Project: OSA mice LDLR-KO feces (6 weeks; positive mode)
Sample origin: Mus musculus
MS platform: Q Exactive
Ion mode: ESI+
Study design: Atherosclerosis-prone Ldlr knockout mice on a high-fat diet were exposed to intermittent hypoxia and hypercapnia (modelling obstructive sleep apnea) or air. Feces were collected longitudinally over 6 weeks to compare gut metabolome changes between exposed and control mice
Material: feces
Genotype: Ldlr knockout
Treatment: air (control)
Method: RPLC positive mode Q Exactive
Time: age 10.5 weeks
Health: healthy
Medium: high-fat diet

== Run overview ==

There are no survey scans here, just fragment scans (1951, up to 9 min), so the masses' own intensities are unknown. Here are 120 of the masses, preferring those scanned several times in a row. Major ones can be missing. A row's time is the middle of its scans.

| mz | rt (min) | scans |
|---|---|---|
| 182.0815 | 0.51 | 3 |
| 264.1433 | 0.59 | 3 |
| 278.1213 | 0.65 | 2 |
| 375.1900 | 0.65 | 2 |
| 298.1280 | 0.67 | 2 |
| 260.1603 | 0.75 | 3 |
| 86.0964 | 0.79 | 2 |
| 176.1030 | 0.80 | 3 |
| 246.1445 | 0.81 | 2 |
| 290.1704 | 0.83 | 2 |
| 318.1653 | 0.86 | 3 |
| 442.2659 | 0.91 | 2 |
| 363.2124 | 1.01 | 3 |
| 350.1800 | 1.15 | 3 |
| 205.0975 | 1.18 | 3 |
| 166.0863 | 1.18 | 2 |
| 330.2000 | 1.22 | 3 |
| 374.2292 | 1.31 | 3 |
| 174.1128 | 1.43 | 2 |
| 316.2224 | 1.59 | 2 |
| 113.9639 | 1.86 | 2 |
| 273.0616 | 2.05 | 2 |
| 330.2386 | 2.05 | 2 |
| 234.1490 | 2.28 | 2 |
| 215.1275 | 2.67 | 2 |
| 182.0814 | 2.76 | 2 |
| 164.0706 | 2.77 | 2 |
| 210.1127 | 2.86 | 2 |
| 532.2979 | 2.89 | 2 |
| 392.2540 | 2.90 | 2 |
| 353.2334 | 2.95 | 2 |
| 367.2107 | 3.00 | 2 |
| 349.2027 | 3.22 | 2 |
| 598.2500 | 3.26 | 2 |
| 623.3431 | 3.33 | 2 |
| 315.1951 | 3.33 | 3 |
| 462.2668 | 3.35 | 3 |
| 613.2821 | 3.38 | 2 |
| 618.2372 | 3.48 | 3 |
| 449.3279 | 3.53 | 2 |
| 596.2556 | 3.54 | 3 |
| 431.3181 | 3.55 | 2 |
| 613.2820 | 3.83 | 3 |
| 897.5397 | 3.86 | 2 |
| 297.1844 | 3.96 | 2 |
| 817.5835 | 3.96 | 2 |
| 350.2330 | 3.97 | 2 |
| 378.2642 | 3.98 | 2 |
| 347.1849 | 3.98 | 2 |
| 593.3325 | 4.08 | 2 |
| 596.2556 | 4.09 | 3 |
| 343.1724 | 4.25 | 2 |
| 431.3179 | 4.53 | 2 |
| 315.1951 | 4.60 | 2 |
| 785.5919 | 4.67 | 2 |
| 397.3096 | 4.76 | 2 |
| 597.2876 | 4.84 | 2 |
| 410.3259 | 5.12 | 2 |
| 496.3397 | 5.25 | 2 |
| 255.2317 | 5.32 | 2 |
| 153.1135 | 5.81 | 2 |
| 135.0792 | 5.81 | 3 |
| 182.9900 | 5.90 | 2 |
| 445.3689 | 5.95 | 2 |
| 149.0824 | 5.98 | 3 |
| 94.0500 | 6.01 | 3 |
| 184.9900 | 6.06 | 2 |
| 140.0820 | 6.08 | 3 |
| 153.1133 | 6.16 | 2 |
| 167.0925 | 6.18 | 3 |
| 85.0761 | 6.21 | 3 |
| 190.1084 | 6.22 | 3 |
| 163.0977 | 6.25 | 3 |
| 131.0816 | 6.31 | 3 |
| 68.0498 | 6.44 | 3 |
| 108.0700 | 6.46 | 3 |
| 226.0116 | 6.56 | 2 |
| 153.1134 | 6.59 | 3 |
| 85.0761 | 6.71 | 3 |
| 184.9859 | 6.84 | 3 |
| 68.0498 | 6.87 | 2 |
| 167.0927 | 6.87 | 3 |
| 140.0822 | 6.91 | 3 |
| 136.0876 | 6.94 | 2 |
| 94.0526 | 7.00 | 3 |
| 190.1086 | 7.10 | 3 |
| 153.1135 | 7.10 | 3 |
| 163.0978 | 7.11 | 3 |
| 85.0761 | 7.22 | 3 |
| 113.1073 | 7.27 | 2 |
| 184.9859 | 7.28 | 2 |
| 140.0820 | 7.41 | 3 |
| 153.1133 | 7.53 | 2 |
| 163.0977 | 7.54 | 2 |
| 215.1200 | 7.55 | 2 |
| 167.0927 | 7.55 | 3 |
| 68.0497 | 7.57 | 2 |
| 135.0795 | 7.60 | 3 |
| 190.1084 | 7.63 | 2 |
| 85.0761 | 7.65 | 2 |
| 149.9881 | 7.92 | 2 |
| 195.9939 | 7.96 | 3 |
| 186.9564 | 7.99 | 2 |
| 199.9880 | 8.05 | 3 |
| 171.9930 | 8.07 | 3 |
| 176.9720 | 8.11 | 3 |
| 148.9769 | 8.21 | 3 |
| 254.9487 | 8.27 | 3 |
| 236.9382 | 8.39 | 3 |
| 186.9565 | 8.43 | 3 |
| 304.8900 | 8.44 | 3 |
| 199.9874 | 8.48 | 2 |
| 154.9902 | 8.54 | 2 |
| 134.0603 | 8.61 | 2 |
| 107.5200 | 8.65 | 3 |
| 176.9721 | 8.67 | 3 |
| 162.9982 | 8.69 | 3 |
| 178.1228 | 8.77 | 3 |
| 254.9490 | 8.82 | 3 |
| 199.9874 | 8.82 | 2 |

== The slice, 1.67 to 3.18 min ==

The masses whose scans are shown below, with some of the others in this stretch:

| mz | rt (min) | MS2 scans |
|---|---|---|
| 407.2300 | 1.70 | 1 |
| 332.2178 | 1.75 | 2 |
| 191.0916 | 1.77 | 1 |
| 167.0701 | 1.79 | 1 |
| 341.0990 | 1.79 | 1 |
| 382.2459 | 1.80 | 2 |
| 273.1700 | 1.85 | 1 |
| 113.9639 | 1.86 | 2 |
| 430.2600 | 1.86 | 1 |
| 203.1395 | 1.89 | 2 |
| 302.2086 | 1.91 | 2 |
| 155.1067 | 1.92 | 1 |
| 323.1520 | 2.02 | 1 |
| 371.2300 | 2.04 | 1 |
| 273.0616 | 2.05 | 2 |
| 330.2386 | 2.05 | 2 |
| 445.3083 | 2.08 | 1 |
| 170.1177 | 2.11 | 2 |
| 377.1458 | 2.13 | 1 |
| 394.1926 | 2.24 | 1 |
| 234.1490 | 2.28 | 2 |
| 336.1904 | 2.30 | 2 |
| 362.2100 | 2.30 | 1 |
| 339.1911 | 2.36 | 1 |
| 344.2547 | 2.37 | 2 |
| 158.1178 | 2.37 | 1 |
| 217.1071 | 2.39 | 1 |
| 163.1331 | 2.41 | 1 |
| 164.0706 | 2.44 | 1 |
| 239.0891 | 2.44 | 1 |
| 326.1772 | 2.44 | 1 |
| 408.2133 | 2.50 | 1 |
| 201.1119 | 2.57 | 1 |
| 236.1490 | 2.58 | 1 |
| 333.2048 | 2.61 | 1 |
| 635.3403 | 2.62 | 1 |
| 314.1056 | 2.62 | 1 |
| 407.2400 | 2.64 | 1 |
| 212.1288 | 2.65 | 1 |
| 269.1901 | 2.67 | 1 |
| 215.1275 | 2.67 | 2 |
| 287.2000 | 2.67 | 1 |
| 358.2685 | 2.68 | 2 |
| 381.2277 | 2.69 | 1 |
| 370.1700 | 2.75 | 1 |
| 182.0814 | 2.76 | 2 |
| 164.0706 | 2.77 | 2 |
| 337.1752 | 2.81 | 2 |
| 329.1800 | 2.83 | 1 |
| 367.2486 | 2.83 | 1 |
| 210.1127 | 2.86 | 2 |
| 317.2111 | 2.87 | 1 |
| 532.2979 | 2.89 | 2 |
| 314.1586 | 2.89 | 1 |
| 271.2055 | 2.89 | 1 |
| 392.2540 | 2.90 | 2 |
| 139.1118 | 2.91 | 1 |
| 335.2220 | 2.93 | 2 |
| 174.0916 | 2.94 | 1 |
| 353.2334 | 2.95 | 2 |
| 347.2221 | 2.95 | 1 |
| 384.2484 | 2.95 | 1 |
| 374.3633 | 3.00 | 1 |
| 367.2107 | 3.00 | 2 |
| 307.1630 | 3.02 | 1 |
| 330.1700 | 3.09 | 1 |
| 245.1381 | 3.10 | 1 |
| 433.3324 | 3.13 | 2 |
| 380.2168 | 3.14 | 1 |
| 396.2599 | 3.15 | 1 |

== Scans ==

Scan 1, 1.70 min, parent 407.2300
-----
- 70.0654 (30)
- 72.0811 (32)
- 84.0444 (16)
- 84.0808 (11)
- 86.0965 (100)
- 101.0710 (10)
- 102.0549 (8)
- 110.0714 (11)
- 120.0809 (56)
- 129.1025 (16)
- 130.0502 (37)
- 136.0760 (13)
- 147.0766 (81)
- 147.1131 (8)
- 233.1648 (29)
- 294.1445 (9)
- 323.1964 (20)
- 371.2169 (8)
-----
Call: [M+H]+ of C20H30N4O5; a weak lead is Leu-Phe-Gln, CC(C)CC(N)C(=O)NC(Cc1ccccc1)C(=O)NC(CCC(N)=O)C(=O)O or something close to it. Estimated probability 0.52. Likely class: Polypeptides.
Annotated peaks:
70.0654: C4H8N+
72.0811: C4H10N+
84.0444: C4H6NO+
84.0808: C5H10N+
86.0965: C5H12N+
101.0710: C4H9N2O+
102.0549: C4H8NO2+
110.0714: C5H8N3+
120.0809: C8H10N+
129.1025: C6H13N2O+
130.0502: C5H8NO3+
136.0760: C8H10NO+
147.0766: C5H11N2O3+
147.1131: C6H15N2O2+
233.1648: C14H21N2O+ (C6H10N2O4 lost)
294.1445: C14H20N3O4+ (C6H11NO lost)
323.1964: C17H27N2O4+ (C3H4N2O lost)
Candidates for C20H30N4O5 [M+H]+, with the chance of each:
Leu-Phe-Gln, CC(C)CC(N)C(=O)NC(Cc1ccccc1)C(=O)NC(CCC(N)=O)C(=O)O (0.21)
Ile-Phe-Gln, CCC(C)C(N)C(=O)NC(Cc1ccccc1)C(=O)NC(CCC(N)=O)C(=O)O (0.18)
none of these (0.61)

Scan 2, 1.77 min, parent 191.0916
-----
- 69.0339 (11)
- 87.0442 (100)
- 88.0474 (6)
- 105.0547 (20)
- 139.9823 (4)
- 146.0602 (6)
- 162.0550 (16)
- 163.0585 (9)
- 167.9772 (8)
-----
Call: Ion C8H15O5+, likely [M+H]+ of C8H14O5; structure open. Estimated probability 0.76.
Annotated peaks:
69.0339: C4H5O+ (C4H10O4 lost)
87.0442: C4H7O2+ (C4H8O3 lost)
105.0547: C4H9O3+ (C4H6O2 lost)
Candidates for C8H14O5 [M+H]+, with the chance of each:
CC(O)CC(=O)OC(C)CC(=O)O (0.15)
none of these (0.85)

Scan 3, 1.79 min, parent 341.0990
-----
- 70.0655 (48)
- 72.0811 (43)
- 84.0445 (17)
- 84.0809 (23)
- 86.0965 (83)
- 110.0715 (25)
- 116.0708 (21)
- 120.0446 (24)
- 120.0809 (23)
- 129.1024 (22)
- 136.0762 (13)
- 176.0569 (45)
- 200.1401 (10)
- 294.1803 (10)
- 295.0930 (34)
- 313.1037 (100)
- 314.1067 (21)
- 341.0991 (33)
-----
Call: Ion C15H13N6O4+, likely [M+H]+ of C15H12N6O4; structure open.

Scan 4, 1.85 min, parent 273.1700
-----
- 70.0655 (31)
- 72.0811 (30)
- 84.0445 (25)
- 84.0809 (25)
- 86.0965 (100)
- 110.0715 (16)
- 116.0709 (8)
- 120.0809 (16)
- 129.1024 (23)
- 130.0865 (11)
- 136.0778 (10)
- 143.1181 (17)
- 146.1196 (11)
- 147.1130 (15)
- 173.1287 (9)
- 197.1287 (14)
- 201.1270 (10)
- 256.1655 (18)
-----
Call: Small ions: 120.0809 C8H10N+, 86.0965 C5H12N+, 84.0809 C5H10N+, 84.0445 C4H6NO+, 72.0811 C4H10N+, 70.0655 C4H8N+. Often a marker: 120.0809 (phenylalanine immonium), 86.0965 (leucine or isoleucine immonium), 84.0809 (lysine or pipecolate immonium); isomers are possible.

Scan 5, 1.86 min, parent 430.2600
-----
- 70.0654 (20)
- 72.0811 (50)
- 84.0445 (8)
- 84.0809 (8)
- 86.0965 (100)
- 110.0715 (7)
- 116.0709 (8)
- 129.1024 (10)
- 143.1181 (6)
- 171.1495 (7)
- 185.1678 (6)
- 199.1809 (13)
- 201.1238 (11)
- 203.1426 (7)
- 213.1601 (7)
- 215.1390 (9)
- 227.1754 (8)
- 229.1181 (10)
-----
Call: Small ions: 116.0709 C5H10NO2+, 86.0965 C5H12N+, 84.0809 C5H10N+, 84.0445 C4H6NO+, 72.0811 C4H10N+, 70.0654 C4H8N+. Often a marker: 86.0965 (leucine or isoleucine immonium), 70.0654 (proline immonium); isomers are possible.

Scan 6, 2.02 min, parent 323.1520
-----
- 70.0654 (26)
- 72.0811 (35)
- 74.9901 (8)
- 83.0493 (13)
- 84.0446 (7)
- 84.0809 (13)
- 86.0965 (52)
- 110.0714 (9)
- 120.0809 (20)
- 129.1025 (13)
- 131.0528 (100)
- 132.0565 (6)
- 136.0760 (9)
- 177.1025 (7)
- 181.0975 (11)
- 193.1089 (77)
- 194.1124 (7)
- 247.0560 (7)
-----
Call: Small ions: 120.0809 C8H10N+, 86.0965 C5H12N+, 84.0809 C5H10N+, 84.0446 C4H6NO+, 72.0811 C4H10N+, 70.0654 C4H8N+. Often a marker: 120.0809 (phenylalanine immonium), 86.0965 (leucine or isoleucine immonium), 70.0654 (proline immonium); isomers are possible.

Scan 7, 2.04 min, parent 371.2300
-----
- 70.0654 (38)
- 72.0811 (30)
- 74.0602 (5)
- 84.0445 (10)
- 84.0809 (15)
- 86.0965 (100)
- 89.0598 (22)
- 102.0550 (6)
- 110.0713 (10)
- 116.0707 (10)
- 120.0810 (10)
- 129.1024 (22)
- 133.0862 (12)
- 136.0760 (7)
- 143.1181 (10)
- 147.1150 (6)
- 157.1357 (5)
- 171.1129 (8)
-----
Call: Ion formula probably C17H31N4O5+. This ion alone may not settle the call. Estimated probability 0.56.
Annotated peaks:
70.0654: C4H8N+
72.0811: C4H10N+
74.0602: C3H8NO+
84.0445: C4H6NO+
84.0809: C5H10N+
86.0965: C5H12N+
102.0550: C4H8NO2+
110.0713: C5H8N3+
116.0707: C5H10NO2+
120.0810: C8H10N+
129.1024: C6H13N2O+
136.0760: C8H10NO+
143.1181: C7H15N2O+
171.1129: C8H15N2O2+

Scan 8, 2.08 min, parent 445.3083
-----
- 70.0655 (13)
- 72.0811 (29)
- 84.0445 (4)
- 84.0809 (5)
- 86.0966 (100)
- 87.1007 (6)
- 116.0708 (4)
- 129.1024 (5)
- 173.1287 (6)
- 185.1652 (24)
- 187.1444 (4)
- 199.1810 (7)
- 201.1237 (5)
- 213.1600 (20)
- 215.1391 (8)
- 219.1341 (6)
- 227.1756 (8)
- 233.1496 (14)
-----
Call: Small ions: 86.0966 C5H12N+, 72.0811 C4H10N+, 70.0655 C4H8N+. Often a marker: 86.0966 (leucine or isoleucine immonium); isomers are possible. Candidate ion formulas, none certain: C23H45N2O4S+ 0.11.

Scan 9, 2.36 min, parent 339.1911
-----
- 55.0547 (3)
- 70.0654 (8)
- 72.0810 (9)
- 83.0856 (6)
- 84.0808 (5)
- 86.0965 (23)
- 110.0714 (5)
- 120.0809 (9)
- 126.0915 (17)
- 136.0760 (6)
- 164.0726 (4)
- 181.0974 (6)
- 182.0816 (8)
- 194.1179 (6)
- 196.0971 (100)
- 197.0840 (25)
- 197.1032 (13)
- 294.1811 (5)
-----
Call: Small ions: 120.0809 C8H10N+, 86.0965 C5H12N+, 84.0808 C5H10N+, 83.0856 C6H11+, 72.0810 C4H10N+, 70.0654 C4H8N+. Often a marker: 86.0965 (leucine or isoleucine immonium); isomers are possible.

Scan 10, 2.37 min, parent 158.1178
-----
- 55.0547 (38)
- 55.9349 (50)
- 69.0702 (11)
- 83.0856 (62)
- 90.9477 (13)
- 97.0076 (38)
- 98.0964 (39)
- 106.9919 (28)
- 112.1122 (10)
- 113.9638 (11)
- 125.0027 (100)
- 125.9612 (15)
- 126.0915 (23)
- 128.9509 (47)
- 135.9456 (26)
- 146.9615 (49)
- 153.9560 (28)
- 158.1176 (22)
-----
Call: Composition C8H16NO2+; not identified further. A better scan would help confirm this. Some main peaks are unassigned, so the spectrum may be mixed.

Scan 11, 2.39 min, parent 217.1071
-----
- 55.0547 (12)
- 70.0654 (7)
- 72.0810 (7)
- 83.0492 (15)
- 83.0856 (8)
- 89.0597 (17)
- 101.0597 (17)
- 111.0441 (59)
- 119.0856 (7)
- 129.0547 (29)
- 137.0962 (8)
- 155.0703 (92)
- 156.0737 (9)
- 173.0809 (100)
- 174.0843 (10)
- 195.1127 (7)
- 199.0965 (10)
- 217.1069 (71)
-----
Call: [M+H]+ of C10H16O5; best candidate, uncertain: Lactone G (AA-DEG), O=C1CCCCC(=O)OCCOCCO1. Estimated probability 0.61.
Annotated peaks:
55.0547: C4H7+ (C6H10O5 lost)
83.0492: C5H7O+ (C5H10O4 lost)
83.0856: C6H11+ (C4H6O5 lost)
89.0597: C4H9O2+ (C6H8O3 lost)
101.0597: C5H9O2+ (C5H8O3 lost)
111.0441: C6H7O2+ (C4H10O3 lost)
119.0856: C9H11+
129.0547: C6H9O3+ (C4H8O2 lost)
137.0962: C9H13O+ (CH4O4 lost)
155.0703: C8H11O3+ (C2H6O2 lost)
173.0809: C8H13O4+ (C2H4O lost)
199.0965: C10H15O4+ (H2O lost)
217.1069: C10H17O5+ precursor
Candidates for C10H16O5 [M+H]+, with the chance of each:
Lactone G (AA-DEG), O=C1CCCCC(=O)OCCOCCO1 (0.61)
none of these (0.39)

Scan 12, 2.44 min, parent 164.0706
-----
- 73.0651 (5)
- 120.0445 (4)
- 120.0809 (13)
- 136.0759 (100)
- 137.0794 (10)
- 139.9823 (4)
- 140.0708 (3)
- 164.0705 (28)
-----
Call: [M+H-H2O]+ of C9H11NO3; a weak lead is Tyrosine, NC(Cc1ccc(O)cc1)C(=O)O or something close to it. Estimated probability 0.57.
Annotated peaks:
120.0445: C7H6NO+ (C2H4O lost)
120.0809: C8H10N+ (CO2 lost)
136.0759: C8H10NO+ (CO lost)
164.0705: C9H10NO2+ precursor
Candidates for C9H11NO3 [M+H-H2O]+, with the chance of each:
Tyrosine, NC(Cc1ccc(O)cc1)C(=O)O (0.07)
3-Hydroxyphenylalanine, NC(Cc1cccc(O)c1)C(=O)O (0.03)
none of these (0.90)

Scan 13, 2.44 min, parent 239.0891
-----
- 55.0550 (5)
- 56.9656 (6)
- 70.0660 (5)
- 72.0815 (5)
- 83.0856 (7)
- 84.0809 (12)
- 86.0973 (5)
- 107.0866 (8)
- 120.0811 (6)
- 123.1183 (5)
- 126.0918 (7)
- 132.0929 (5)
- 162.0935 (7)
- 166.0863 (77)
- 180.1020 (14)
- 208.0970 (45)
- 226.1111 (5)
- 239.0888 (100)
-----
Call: Comes out with scan 11, and together they fit one molecule, C10H16O5, as [M+H]+ there and [M+Na]+ here. Without that clue: Small ions: 120.0811 C8H10N+, 107.0866 C8H11+, 84.0809 C5H10N+, 83.0856 C6H11+, 55.0550 C4H7+. Often a marker: 84.0809 (lysine or pipecolate immonium); isomers are possible.

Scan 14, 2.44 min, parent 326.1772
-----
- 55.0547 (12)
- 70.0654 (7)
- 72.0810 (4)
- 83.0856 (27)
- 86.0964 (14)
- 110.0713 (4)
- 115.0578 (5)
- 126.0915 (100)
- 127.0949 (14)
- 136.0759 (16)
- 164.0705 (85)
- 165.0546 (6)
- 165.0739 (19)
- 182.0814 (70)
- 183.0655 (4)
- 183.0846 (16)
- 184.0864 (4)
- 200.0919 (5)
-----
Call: Small ions: 86.0964 C5H12N+, 83.0856 C6H11+, 70.0654 C4H8N+, 55.0547 C4H7+. Candidate ion formulas, none certain: C17H28NO3S+ 0.37.

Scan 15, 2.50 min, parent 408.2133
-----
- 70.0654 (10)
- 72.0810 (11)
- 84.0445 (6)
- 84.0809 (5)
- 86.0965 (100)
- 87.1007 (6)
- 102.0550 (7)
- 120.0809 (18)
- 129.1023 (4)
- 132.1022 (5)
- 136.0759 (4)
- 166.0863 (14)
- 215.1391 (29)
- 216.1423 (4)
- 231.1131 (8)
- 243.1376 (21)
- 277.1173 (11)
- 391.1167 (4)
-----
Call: [M+H]+ of C20H29N3O6; a weak lead is Ile-Glu-Phe, CCC(C)C(N)C(=O)NC(CCC(=O)O)C(=O)NC(Cc1ccccc1)C(=O)O or something close to it. Estimated probability 0.52.
Annotated peaks:
70.0654: C4H8N+
72.0810: C4H10N+
84.0445: C4H6NO+
84.0809: C5H10N+
86.0965: C5H12N+
102.0550: C4H8NO2+
120.0809: C8H10N+
129.1023: C6H13N2O+
132.1022: C6H14NO2+
166.0863: C9H12NO2+
215.1391: C10H19N2O3+ (C10H11NO3 lost)
231.1131: C13H15N2O2+ (C7H15NO4 lost)
243.1376: C16H19O2+ (C4H11N3O4 lost)
277.1173: C14H17N2O4+ (C6H13NO2 lost)
Candidates for C20H29N3O6 [M+H]+, with the chance of each:
Ile-Glu-Phe, CCC(C)C(N)C(=O)NC(CCC(=O)O)C(=O)NC(Cc1ccccc1)C(=O)O (0.34)
Leu-Glu-Phe, CC(C)CC(N)C(=O)NC(CCC(=O)O)C(=O)NC(Cc1ccccc1)C(=O)O (0.09)
Glu-Ile-Phe, CCC(C)C(NC(=O)C(N)CCC(=O)O)C(=O)NC(Cc1ccccc1)C(=O)O (0.04)
none of these (0.53)

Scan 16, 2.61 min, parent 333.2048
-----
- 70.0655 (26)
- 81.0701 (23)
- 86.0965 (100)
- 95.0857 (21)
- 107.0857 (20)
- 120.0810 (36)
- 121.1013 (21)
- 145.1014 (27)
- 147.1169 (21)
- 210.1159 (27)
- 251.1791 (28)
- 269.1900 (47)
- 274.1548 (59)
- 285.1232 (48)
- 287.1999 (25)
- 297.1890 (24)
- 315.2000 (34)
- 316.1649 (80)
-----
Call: Precursor loses CH2O2 to 287.1999, CH2O2 + H2O to 269.1900. Small ions: 147.1169 C11H15+, 145.1014 C11H13+, 121.1013 C9H13+, 120.0810 C8H10N+, 107.0857 C8H11+, 95.0857 C7H11+, 86.0965 C5H12N+, 81.0701 C6H9+, 70.0655 C4H8N+. Often a marker: 120.0810 (phenylalanine immonium), 86.0965 (leucine or isoleucine immonium), 70.0655 (proline immonium); isomers are possible.

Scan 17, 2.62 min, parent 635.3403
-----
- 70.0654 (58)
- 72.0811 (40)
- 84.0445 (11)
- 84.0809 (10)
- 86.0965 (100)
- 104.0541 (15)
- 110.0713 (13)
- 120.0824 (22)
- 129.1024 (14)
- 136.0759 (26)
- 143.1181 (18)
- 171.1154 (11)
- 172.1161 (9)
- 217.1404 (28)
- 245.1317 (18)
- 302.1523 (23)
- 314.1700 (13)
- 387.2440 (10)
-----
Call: Ion formula probably C30H47N6O9+. A better scan would help confirm this. Estimated probability 0.83.
Annotated peaks:
70.0654: C4H8N+
72.0811: C4H10N+
84.0445: C4H6NO+
84.0809: C5H10N+
86.0965: C5H12N+
110.0713: C5H8N3+
129.1024: C6H13N2O+
136.0759: C8H10NO+
143.1181: C7H15N2O+
217.1404: C7H17N6O2+
245.1317: C19H17+
387.2440: C14H35N4O8+

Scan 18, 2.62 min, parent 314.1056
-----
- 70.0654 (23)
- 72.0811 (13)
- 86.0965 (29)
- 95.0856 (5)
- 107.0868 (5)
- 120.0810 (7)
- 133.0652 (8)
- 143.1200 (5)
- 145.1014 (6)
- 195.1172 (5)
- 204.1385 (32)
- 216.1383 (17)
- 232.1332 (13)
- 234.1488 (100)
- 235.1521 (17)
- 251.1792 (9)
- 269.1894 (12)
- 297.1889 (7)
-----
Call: Precursor loses SO3 to 234.1488. Small ions: 145.1014 C11H13+, 120.0810 C8H10N+, 107.0868 C8H11+, 86.0965 C5H12N+, 72.0811 C4H10N+, 70.0654 C4H8N+. Often a marker: 86.0965 (leucine or isoleucine immonium), 70.0654 (proline immonium); isomers are possible. Candidate ion formulas, none certain: C14H20NO5S+ 0.43.

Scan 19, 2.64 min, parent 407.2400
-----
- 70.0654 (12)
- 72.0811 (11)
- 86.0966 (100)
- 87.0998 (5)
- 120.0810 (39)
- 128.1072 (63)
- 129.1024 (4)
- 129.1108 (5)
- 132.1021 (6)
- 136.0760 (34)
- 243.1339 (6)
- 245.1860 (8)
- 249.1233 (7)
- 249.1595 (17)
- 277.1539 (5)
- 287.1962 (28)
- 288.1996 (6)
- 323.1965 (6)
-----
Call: Small ions: 120.0810 C8H10N+, 86.0966 C5H12N+, 72.0811 C4H10N+, 70.0654 C4H8N+. Often a marker: 120.0810 (phenylalanine immonium), 86.0966 (leucine or isoleucine immonium); isomers are possible.

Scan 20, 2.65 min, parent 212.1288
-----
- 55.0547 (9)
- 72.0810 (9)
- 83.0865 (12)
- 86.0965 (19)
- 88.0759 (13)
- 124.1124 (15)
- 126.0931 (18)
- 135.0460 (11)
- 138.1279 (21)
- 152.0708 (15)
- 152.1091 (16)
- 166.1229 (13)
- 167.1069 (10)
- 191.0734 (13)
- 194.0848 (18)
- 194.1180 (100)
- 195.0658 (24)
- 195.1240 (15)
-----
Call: Ion C11H18NO3+, likely [M+H]+ of C11H17NO3; structure open. Estimated probability 0.78.
Annotated peaks:
55.0547: C4H7+ (C7H11NO3 lost)
72.0810: C4H10N+ (C7H8O3 lost)
83.0865: C6H11+ (C5H7NO3 lost)
86.0965: C5H12N+ (C6H6O3 lost)
88.0759: C4H10NO+ (C7H8O2 lost)
124.1124: C8H14N+ (C3H4O3 lost)
138.1279: C9H16N+ (C2H2O3 lost)
152.0708: C8H10NO2+ (C3H8O lost)
166.1229: C10H16NO+ (CH2O2 lost)
167.1069: C10H15O2+ (CH3NO lost)
194.1180: C11H16NO2+ (H2O lost)

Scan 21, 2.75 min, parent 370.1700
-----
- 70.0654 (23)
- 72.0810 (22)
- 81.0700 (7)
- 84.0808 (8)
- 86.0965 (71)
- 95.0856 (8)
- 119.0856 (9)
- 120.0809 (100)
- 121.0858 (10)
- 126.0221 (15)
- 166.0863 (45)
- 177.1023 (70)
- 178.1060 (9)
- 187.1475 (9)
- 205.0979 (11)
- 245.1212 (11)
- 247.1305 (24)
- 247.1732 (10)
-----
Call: Ion formula probably C14H28NO10+. This spectrum alone may not be enough to confirm it. Estimated probability 0.57.
Annotated peaks:
81.0700: C6H9+
95.0856: C7H11+
119.0856: C9H11+
166.0863: C9H12NO2+

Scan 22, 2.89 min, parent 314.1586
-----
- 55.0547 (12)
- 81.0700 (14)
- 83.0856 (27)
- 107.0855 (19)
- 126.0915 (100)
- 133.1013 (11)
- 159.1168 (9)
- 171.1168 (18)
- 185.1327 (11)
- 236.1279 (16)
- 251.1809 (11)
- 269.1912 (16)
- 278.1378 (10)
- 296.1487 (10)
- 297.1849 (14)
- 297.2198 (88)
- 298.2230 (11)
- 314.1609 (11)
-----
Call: Small ions: 171.1168 C13H15+, 159.1168 C12H15+, 133.1013 C10H13+, 107.0855 C8H11+, 83.0856 C6H11+, 81.0700 C6H9+, 55.0547 C4H7+.

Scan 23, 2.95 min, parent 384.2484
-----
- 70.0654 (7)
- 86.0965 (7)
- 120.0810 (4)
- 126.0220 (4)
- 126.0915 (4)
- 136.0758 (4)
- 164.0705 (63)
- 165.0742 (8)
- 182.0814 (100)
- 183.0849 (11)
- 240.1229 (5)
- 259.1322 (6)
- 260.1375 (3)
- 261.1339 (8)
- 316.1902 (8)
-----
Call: Small ions: 86.0965 C5H12N+, 70.0654 C4H8N+. Candidate ion formulas, none certain: C19H34N3O5+ 0.22.

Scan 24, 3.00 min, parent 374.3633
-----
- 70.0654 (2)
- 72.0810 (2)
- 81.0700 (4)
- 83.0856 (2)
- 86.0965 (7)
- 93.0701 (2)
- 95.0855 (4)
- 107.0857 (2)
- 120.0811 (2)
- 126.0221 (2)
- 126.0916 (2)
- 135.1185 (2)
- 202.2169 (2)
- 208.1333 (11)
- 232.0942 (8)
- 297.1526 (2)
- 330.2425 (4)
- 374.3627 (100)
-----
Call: Small ions: 120.0811 C8H10N+, 107.0857 C8H11+, 95.0855 C7H11+, 93.0701 C7H9+, 86.0965 C5H12N+, 83.0856 C6H11+, 81.0700 C6H9+, 72.0810 C4H10N+, 70.0654 C4H8N+. Often a marker: 120.0811 (phenylalanine immonium), 86.0965 (leucine or isoleucine immonium), 70.0654 (proline immonium); isomers are possible.

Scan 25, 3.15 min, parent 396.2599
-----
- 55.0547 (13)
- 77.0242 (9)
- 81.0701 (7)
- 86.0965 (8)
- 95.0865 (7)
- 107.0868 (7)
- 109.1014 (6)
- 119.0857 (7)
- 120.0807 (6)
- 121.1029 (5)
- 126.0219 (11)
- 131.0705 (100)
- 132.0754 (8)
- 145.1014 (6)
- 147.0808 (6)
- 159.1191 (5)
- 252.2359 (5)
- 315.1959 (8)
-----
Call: Small ions: 145.1014 C11H13+, 120.0807 C8H10N+, 119.0857 C9H11+, 109.1014 C8H13+, 95.0865 C7H11+, 86.0965 C5H12N+, 81.0701 C6H9+, 77.0242 C2H5O3+, 55.0547 C4H7+.

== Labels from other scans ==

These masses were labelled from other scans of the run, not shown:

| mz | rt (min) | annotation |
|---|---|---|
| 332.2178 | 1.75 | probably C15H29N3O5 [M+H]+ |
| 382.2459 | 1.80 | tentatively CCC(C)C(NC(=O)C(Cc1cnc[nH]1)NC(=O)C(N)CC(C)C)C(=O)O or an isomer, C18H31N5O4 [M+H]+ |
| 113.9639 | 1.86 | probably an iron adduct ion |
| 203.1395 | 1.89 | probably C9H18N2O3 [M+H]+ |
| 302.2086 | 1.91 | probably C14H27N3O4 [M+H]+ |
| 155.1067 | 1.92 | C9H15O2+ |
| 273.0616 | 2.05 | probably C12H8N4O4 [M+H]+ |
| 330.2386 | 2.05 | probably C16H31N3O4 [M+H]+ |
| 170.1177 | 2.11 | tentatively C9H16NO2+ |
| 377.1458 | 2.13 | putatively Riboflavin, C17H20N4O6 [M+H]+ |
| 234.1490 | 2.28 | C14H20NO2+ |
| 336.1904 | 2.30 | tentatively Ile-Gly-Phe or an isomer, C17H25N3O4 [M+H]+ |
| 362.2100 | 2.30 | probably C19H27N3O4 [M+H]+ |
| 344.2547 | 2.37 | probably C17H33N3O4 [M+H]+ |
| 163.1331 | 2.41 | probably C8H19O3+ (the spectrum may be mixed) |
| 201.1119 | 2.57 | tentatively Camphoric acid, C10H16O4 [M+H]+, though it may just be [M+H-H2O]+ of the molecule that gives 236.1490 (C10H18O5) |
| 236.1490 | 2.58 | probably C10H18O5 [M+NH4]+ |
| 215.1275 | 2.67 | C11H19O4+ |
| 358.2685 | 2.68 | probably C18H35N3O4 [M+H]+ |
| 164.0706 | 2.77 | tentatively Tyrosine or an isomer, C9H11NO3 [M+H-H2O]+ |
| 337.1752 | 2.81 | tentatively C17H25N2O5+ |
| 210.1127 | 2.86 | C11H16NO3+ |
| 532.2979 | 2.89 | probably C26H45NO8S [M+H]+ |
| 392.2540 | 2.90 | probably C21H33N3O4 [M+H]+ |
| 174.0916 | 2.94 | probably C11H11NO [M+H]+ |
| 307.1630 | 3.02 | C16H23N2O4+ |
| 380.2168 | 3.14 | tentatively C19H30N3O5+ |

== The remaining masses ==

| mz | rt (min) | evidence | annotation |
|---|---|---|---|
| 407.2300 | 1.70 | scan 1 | tentatively Leu-Phe-Gln or an isomer, C20H30N4O5 [M+H]+ |
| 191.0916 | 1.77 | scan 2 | probably C8H14O5 [M+H]+ |
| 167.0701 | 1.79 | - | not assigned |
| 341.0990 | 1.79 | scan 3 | probably C15H12N6O4 [M+H]+ |
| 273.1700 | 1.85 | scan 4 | not assigned |
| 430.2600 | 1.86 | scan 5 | not assigned |
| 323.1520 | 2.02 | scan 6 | not assigned |
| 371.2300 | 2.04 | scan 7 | tentatively C17H31N4O5+ |
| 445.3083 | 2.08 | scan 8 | not assigned |
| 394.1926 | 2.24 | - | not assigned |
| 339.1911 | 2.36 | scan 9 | not assigned |
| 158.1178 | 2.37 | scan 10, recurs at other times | probably C8H16NO2+ (the spectrum may be mixed) (perhaps background, or a peak's tail) |
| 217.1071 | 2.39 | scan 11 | tentatively Lactone G (AA-DEG), C10H16O5 [M+H]+, usually a lab contaminant |
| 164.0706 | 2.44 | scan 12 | tentatively Tyrosine or an isomer, C9H11NO3 [M+H-H2O]+ |
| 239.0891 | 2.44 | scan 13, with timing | probably [M+Na]+ of the molecule that gives 217.1071 (tentatively Lactone G (AA-DEG)), usually a lab contaminant |
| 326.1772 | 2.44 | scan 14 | not assigned |
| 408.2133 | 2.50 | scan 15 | tentatively Ile-Glu-Phe or an isomer, C20H29N3O6 [M+H]+ |
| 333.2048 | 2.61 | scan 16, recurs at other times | not assigned (perhaps background, or a peak's tail) |
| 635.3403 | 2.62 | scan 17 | tentatively C30H47N6O9+ |
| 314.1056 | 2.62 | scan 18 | not assigned |
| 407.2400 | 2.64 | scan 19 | not assigned |
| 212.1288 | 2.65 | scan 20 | probably C11H17NO3 [M+H]+ |
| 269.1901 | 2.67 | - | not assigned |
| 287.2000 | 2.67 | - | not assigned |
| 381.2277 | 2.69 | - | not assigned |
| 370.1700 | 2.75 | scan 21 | tentatively C14H28NO10+ |
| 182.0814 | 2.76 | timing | probably [M+H]+ of the molecule that gives 164.0706 (tentatively Tyrosine or an isomer) |
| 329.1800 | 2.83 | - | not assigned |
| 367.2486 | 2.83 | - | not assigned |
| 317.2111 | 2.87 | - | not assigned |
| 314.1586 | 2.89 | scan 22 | not assigned |
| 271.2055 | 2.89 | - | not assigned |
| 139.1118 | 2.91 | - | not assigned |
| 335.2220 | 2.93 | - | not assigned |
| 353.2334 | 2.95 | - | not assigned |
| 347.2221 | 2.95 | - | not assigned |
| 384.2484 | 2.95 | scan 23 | not assigned |
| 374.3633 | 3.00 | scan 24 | not assigned |
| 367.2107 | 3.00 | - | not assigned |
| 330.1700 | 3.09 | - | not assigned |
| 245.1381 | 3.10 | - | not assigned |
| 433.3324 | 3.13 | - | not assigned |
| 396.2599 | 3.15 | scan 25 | not assigned |

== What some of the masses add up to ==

- At 2.39 min, 2 masses probably come from one molecule, tentatively Lactone G (AA-DEG) (C10H16O5), usually a lab contaminant: 217.1071 [M+H]+ and 239.0891 [M+Na]+.
- At 2.77 min, 2 masses probably come from one molecule, tentatively Tyrosine or an isomer (C9H11NO3): 164.0706 [M+H-H2O]+ and 182.0814 [M+H]+.